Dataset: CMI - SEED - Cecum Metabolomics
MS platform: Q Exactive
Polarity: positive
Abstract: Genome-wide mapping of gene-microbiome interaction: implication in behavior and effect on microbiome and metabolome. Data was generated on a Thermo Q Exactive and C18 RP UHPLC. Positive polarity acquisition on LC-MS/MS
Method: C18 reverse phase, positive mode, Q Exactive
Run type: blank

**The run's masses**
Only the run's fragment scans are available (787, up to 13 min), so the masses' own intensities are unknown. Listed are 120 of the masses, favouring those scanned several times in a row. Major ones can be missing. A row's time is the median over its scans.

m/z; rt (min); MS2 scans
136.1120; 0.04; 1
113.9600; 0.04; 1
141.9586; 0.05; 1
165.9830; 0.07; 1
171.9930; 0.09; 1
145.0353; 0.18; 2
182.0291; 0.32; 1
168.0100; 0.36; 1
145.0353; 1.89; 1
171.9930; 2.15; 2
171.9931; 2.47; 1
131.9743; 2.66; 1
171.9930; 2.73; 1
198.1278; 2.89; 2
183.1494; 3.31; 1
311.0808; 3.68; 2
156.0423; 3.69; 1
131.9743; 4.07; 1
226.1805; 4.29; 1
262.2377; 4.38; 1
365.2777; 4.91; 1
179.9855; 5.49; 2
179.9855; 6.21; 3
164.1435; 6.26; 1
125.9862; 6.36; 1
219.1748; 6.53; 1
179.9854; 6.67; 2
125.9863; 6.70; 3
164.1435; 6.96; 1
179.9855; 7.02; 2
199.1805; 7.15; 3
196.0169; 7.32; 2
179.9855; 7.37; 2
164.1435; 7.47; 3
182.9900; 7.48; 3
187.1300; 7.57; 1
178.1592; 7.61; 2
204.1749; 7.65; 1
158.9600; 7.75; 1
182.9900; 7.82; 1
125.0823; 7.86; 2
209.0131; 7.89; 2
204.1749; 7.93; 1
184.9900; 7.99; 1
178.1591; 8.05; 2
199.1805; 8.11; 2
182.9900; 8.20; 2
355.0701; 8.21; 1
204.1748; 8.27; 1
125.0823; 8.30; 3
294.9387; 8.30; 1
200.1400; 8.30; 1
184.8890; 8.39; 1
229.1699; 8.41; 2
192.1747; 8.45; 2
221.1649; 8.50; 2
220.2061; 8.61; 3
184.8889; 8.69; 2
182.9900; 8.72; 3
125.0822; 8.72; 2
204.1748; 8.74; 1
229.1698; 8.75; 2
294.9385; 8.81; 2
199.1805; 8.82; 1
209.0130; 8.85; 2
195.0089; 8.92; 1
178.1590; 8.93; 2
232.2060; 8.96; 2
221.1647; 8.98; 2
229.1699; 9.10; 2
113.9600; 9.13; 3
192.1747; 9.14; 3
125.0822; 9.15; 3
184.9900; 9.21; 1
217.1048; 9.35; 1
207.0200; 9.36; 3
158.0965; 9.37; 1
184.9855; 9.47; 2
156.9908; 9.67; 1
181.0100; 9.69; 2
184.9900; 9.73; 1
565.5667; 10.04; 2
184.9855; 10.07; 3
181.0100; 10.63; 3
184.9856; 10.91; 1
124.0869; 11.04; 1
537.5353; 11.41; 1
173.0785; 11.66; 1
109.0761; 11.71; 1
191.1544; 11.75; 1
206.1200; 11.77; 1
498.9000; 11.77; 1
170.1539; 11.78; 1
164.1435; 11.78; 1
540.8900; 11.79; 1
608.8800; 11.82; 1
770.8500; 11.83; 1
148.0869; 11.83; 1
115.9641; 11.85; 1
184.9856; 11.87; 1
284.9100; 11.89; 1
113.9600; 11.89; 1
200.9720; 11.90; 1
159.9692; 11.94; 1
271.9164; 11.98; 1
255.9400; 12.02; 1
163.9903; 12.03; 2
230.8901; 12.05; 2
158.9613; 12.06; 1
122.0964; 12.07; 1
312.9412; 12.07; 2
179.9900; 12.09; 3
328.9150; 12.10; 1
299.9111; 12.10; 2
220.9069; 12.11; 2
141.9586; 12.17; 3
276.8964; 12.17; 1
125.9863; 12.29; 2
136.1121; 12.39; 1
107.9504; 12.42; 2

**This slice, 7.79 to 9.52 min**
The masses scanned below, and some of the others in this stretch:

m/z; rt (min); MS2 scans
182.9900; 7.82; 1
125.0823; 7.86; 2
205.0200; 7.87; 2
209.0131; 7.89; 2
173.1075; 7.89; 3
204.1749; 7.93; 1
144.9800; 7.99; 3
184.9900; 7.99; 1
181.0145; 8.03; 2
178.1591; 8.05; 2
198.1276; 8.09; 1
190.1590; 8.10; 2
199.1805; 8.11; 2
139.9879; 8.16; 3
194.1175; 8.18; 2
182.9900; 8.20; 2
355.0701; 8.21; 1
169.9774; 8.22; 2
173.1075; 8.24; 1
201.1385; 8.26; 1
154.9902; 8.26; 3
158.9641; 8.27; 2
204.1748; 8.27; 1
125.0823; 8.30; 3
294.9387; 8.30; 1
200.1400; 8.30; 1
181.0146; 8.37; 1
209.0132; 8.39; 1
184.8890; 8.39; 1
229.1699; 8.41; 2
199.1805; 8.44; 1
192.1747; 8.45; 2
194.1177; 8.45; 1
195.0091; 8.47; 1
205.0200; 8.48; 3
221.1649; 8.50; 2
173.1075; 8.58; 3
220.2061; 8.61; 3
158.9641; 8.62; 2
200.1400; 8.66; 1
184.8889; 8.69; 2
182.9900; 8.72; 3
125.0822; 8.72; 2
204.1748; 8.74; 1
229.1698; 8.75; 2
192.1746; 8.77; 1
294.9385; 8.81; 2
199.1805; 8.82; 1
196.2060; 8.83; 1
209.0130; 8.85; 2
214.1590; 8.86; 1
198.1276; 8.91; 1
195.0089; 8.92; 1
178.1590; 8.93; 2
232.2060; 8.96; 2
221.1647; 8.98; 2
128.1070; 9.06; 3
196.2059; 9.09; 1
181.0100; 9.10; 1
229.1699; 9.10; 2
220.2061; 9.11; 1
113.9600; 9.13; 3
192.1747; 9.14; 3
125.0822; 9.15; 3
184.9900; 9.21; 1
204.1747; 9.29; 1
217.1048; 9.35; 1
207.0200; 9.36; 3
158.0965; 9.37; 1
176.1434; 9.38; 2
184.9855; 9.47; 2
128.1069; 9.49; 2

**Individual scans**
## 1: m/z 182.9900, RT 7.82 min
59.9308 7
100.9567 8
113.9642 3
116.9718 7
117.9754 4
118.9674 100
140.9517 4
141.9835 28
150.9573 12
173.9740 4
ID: Reads as inorganic or metal-containing ion.

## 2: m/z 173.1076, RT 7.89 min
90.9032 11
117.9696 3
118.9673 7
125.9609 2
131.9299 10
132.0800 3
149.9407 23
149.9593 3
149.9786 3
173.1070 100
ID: Reads as inorganic or metal-containing ion.

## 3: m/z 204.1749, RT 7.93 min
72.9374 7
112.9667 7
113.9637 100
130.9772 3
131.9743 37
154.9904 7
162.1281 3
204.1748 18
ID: Tentative composition C14H22N+. The call may need more than this one scan. Much of the strong signal is not assigned to this ion.

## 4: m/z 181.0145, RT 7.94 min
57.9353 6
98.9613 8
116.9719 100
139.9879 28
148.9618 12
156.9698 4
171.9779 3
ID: Reads as inorganic or metal-containing ion.

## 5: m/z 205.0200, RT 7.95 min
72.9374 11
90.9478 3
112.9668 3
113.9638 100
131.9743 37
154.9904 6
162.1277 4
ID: Reads as inorganic or metal-containing ion.

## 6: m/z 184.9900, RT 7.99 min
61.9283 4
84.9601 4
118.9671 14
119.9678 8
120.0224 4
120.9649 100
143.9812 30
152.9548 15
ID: Reads as inorganic or metal-containing ion.

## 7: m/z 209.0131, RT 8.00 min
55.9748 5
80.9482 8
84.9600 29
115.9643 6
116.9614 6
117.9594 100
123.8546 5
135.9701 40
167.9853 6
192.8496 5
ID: Reads as inorganic or metal-containing ion.

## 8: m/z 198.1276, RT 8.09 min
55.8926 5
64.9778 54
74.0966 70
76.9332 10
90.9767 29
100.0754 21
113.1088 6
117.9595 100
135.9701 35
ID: Ion formula C14H16N+; adduct and structure open. A better scan would help confirm this. Much of the strong signal is not assigned to this ion.

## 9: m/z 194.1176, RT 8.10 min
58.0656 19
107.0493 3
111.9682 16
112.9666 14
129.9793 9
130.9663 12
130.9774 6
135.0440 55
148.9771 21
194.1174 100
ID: C11H16NO2+; most likely C11H16NO2 as [M]+. No structure assigned.

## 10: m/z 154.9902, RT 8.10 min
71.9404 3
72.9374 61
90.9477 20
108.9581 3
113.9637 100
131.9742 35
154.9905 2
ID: Reads as inorganic or metal-containing ion.

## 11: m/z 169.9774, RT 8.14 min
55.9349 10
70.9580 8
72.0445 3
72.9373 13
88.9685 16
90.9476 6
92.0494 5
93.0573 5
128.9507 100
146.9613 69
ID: Reads as inorganic or metal-containing ion.

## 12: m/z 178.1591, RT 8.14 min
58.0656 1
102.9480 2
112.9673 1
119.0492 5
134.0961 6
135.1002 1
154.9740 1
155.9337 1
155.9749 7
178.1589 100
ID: Tentative composition C12H20N+.

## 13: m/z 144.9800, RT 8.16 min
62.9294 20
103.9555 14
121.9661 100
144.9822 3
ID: Reads as inorganic or metal-containing ion. A better scan would help confirm this.

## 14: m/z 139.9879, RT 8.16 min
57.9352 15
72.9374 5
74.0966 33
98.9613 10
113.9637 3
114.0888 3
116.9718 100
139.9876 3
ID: Reads as inorganic or metal-containing ion. A better scan would help confirm this.

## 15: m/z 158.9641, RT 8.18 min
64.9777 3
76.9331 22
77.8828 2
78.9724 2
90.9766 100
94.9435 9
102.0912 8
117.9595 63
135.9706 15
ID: Reads as salt cluster ion.

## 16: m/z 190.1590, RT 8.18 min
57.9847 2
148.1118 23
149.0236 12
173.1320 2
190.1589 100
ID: C13H20N+; most likely C13H19N as [M+H]+. No structure assigned.
Peak formulas, by exact mass: m/z 190.1589 C13H20N+ precursor; m/z 173.1320 C13H17+ (NH3 lost); m/z 148.1118 C10H14N+ (C3H6 lost)

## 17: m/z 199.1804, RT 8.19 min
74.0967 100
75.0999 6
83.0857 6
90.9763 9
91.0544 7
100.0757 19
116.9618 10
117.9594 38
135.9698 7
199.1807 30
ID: C11H23N2O+; most likely C11H22N2O as [M+H]+. No structure assigned.
Structure candidates for C11H22N2O [M+H]+, most likely first: 0.49 3-cyclohexyl-1,1-diethylurea, CCN(CC)C(=O)NC1CCCCC1; 0.51 none of these
Peak formulas, by exact mass: m/z 199.1807 C11H23N2O+ precursor; m/z 100.0757 C5H10NO+ (C6H13N lost); m/z 91.0544 C7H7+; m/z 83.0857 C6H11+ (C5H12N2O lost); m/z 74.0967 C4H12N+ (C7H11NO lost)

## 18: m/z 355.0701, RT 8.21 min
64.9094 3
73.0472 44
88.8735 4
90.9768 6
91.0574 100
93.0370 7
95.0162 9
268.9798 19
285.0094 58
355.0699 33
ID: Reads as siloxane background ion.

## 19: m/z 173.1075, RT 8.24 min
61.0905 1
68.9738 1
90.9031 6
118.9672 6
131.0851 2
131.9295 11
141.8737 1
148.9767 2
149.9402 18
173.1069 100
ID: Reads as inorganic or metal-containing ion.

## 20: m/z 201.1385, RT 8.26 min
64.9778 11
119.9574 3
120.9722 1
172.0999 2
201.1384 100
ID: Tentative composition C13H17N2+. A better scan would help confirm this.

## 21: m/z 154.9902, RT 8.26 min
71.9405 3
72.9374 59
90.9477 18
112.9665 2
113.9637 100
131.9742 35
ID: Reads as inorganic or metal-containing ion.

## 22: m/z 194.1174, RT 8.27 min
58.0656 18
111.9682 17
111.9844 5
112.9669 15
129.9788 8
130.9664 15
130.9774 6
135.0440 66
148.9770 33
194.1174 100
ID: C11H16NO2+; most likely C11H16NO2 as [M]+. No structure assigned.

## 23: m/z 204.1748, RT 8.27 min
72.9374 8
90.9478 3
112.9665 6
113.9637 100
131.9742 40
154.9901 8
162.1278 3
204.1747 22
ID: Tentative composition C14H22N+. The call may need more than this one scan. Much of the strong signal is not assigned to this ion.

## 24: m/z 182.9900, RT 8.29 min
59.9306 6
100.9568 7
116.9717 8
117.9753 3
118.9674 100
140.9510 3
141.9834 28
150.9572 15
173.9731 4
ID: Reads as inorganic or metal-containing ion.

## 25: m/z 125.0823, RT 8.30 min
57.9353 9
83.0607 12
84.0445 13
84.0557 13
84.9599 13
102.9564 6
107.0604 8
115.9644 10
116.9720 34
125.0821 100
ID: No confident formula. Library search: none.

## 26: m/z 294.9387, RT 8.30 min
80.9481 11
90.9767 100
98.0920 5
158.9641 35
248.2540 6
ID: Reads as salt cluster ion.

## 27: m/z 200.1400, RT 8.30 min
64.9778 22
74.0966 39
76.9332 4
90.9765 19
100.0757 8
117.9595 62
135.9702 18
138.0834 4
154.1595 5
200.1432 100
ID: No confident formula. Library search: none.

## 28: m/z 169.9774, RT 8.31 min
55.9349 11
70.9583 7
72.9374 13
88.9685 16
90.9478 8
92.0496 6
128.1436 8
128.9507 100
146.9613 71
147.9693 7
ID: Reads as inorganic or metal-containing ion.

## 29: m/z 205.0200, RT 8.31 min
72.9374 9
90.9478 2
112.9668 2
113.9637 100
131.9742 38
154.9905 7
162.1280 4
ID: Reads as inorganic or metal-containing ion.

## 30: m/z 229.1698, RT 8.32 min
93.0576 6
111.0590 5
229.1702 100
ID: C15H21N2+; most likely C15H20N2 as [M+H]+. No structure assigned. A better scan would help confirm this.
Structure candidates for C15H20N2 [M+H]+, most likely first: 0.21 Vabicaserin, c1cc2c3c(c1)C1CCCC1CN3CCNC2; 0.03 1,1,3,3-tetramethyl-4,5-dihydro-2H-pyrido[4,3-b]indole, CC1(C)Cc2[nH]c3ccccc3c2C(C)(C)N1; 0.76 none of these
Peak formulas, by exact mass: m/z 229.1702 C15H21N2+ precursor; m/z 93.0576 C6H7N+•

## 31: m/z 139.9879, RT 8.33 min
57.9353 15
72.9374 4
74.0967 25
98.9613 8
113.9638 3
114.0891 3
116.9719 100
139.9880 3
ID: Reads as inorganic or metal-containing ion. A better scan would help confirm this.

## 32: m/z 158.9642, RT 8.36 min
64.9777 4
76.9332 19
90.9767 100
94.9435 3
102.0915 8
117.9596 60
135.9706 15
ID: Reads as salt cluster ion.

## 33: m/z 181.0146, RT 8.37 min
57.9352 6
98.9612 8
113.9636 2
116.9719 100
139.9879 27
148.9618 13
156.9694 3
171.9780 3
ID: Reads as inorganic or metal-containing ion.

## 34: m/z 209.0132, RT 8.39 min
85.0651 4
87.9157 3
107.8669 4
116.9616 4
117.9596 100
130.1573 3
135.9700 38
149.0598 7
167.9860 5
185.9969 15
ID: Reads as inorganic or metal-containing ion.

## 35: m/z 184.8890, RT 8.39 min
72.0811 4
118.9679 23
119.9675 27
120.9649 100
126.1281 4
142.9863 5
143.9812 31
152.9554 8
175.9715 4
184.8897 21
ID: Reads as inorganic or metal-containing ion.

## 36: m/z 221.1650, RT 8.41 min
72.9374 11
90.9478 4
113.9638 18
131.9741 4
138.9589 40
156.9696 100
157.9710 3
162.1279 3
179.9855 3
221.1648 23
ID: Reads as inorganic or metal-containing ion.

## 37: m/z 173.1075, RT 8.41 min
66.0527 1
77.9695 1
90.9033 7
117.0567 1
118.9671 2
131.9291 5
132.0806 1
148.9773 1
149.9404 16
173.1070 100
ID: Reads as inorganic or metal-containing ion.

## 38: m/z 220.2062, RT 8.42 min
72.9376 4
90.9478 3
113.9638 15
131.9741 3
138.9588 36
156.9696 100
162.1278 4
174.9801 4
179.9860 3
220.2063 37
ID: Reads as inorganic or metal-containing ion.

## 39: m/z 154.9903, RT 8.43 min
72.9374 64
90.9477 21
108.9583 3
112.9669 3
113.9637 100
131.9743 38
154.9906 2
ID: Reads as inorganic or metal-containing ion.

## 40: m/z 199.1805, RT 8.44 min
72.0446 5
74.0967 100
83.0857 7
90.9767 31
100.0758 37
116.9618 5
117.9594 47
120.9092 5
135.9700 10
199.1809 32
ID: C11H23N2O+; most likely C11H22N2O as [M+H]+. No structure assigned.
Structure candidates for C11H22N2O [M+H]+, most likely first: 0.49 3-cyclohexyl-1,1-diethylurea, CCN(CC)C(=O)NC1CCCCC1; 0.51 none of these
Peak formulas, by exact mass: m/z 199.1809 C11H23N2O+ precursor; m/z 100.0758 C5H10NO+ (C6H13N lost); m/z 83.0857 C6H11+ (C5H12N2O lost); m/z 74.0967 C4H12N+ (C7H11NO lost); m/z 72.0446 C3H6NO+ (C8H17N lost)

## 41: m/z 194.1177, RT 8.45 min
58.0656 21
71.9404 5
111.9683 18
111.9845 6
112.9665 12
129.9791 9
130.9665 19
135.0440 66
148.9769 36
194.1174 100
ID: C11H16NO2+; most likely C11H16NO2 as [M]+. No structure assigned.

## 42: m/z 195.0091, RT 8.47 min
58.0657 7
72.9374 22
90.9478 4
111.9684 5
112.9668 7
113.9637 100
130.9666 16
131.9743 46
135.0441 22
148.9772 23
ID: Reads as inorganic or metal-containing ion.

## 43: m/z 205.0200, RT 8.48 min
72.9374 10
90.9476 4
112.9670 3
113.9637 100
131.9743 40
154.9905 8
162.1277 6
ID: Reads as inorganic or metal-containing ion.

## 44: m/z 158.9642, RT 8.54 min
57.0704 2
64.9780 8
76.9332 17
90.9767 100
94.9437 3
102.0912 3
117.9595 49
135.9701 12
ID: Reads as salt cluster ion.

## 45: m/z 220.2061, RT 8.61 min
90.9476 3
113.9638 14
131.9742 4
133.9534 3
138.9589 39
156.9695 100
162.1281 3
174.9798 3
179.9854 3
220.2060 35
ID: Reads as inorganic or metal-containing ion.

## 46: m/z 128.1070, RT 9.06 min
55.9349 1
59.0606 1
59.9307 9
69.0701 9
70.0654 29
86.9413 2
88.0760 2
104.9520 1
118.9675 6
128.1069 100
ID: Ion formula C7H14NO+; adduct and structure open.
Structure candidates for C7H13NO [M+H]+, most likely first: 0.13 1-acetylpiperidine, CC(=O)N1CCCCC1; 0.87 none of these
Peak formulas, by exact mass: m/z 128.1069 C7H14NO+ precursor; m/z 88.0760 C4H10NO+ (C3H4 lost); m/z 70.0654 C4H8N+ (C3H6O lost); m/z 69.0701 C5H9+ (C2H5NO lost)

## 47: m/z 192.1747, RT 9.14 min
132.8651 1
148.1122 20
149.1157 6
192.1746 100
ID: Ion formula C13H22N+; adduct and structure open.
Peak formulas, by exact mass: m/z 192.1746 C13H22N+ precursor; m/z 148.1122 C10H14N+ (C3H8 lost)

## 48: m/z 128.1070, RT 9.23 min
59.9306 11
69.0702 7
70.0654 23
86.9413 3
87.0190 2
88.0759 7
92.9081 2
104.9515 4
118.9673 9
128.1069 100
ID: Ion formula C7H14NO+; adduct and structure open.
Structure candidates for C7H13NO [M+H]+, most likely first: 0.13 1-acetylpiperidine, CC(=O)N1CCCCC1; 0.87 none of these
Peak formulas, by exact mass: m/z 128.1069 C7H14NO+ precursor; m/z 88.0759 C4H10NO+ (C3H4 lost); m/z 70.0654 C4H8N+ (C3H6O lost); m/z 69.0702 C5H9+ (C2H5NO lost)

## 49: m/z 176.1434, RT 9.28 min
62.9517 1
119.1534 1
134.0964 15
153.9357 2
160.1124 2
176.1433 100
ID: Ion formula C12H18N+; adduct and structure open.
Peak formulas, by exact mass: m/z 176.1433 C12H18N+ precursor; m/z 160.1124 C11H14N+ (CH4 lost); m/z 134.0964 C9H12N+ (C3H6 lost)

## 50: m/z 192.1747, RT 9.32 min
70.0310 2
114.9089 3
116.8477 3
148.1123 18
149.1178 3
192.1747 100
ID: Ion formula C13H22N+; adduct and structure open.
Peak formulas, by exact mass: m/z 192.1747 C13H22N+ precursor; m/z 148.1123 C10H14N+ (C3H8 lost)

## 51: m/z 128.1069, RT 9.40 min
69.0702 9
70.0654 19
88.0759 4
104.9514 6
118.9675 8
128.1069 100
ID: Ion formula C7H14NO+; adduct and structure open.
Peak formulas, by exact mass: m/z 128.1069 C7H14NO+ precursor; m/z 88.0759 C4H10NO+ (C3H4 lost); m/z 70.0654 C4H8N+ (C3H6O lost); m/z 69.0702 C5H9+ (C2H5NO lost)

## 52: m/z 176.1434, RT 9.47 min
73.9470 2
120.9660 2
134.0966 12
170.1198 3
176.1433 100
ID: Ion formula C12H18N+; adduct and structure open.
Peak formulas, by exact mass: m/z 176.1433 C12H18N+ precursor; m/z 134.0966 C9H12N+ (C3H6 lost)

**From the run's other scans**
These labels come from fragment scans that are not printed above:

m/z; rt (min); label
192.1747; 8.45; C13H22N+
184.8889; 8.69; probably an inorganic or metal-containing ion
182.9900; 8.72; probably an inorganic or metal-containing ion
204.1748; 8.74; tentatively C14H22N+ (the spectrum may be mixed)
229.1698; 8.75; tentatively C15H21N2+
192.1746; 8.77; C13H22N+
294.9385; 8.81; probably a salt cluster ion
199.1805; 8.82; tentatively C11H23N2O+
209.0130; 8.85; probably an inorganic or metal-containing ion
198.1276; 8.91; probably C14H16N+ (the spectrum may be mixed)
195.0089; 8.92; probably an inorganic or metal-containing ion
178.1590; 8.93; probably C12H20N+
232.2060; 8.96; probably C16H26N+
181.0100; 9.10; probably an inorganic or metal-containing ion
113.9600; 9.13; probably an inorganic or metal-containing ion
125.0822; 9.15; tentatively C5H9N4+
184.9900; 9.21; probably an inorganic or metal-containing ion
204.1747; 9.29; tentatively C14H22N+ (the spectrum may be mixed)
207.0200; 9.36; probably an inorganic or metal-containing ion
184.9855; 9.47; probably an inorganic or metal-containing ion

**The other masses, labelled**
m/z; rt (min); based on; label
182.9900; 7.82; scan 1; probably an inorganic or metal-containing ion
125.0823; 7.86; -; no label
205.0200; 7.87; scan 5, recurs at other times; probably an inorganic or metal-containing ion (perhaps background, or a peak's tail)
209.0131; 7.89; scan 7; probably an inorganic or metal-containing ion
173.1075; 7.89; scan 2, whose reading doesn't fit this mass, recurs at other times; no label (perhaps background, or a peak's tail)
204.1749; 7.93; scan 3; tentatively C14H22N+ (the spectrum may be mixed)
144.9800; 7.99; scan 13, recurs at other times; probably an inorganic or metal-containing ion (perhaps background, or a peak's tail)
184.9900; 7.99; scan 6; probably an inorganic or metal-containing ion
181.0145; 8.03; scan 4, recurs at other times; probably an inorganic or metal-containing ion (perhaps background, or a peak's tail)
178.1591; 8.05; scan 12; tentatively C12H20N+
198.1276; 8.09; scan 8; probably C14H16N+ (the spectrum may be mixed)
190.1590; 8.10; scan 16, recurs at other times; probably C13H19N [M+H]+ (perhaps background, or a peak's tail)
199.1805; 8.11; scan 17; probably C11H22N2O [M+H]+
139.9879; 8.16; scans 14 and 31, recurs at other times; probably an inorganic or metal-containing ion (perhaps background, or a peak's tail)
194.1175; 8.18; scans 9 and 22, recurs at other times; probably C11H16NO2 [M]+ (perhaps background, or a peak's tail)
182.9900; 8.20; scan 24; probably an inorganic or metal-containing ion
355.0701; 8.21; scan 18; probably a siloxane background ion
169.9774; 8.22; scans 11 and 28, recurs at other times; probably an inorganic or metal-containing ion (perhaps background, or a peak's tail)
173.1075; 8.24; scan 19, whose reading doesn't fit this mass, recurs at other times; no label (perhaps background, or a peak's tail)
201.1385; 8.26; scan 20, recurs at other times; tentatively C13H17N2+ (perhaps background, or a peak's tail)
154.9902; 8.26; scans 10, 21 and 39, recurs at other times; probably an inorganic or metal-containing ion (perhaps background, or a peak's tail)
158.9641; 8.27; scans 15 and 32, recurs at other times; probably a salt cluster ion (perhaps background, or a peak's tail)
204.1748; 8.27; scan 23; tentatively C14H22N+ (the spectrum may be mixed)
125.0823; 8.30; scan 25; no label
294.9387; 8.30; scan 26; probably a salt cluster ion
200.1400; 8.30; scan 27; no label
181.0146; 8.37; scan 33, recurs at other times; probably an inorganic or metal-containing ion (perhaps background, or a peak's tail)
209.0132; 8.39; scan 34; probably an inorganic or metal-containing ion
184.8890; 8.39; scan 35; probably an inorganic or metal-containing ion
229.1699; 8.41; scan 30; probably C15H20N2 [M+H]+
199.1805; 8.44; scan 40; probably C11H22N2O [M+H]+
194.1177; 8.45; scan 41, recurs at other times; probably C11H16NO2 [M]+ (perhaps background, or a peak's tail)
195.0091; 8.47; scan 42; probably an inorganic or metal-containing ion
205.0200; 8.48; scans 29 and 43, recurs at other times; probably an inorganic or metal-containing ion (perhaps background, or a peak's tail)
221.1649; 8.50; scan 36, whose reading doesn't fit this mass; no label
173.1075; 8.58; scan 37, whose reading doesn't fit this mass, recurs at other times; no label (perhaps background, or a peak's tail)
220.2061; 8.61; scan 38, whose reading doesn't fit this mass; no label
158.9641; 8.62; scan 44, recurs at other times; probably a salt cluster ion (perhaps background, or a peak's tail)
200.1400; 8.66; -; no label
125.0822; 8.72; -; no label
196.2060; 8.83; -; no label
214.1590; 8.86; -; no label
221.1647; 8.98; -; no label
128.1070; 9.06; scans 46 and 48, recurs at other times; C7H14NO+ (perhaps background, or a peak's tail)
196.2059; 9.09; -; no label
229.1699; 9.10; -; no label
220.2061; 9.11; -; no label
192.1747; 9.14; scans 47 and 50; C13H22N+
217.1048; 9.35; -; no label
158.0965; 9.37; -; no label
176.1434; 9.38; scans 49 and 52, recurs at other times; C12H18N+ (perhaps background, or a peak's tail)
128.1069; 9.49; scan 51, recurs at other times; C7H14NO+ (perhaps background, or a peak's tail)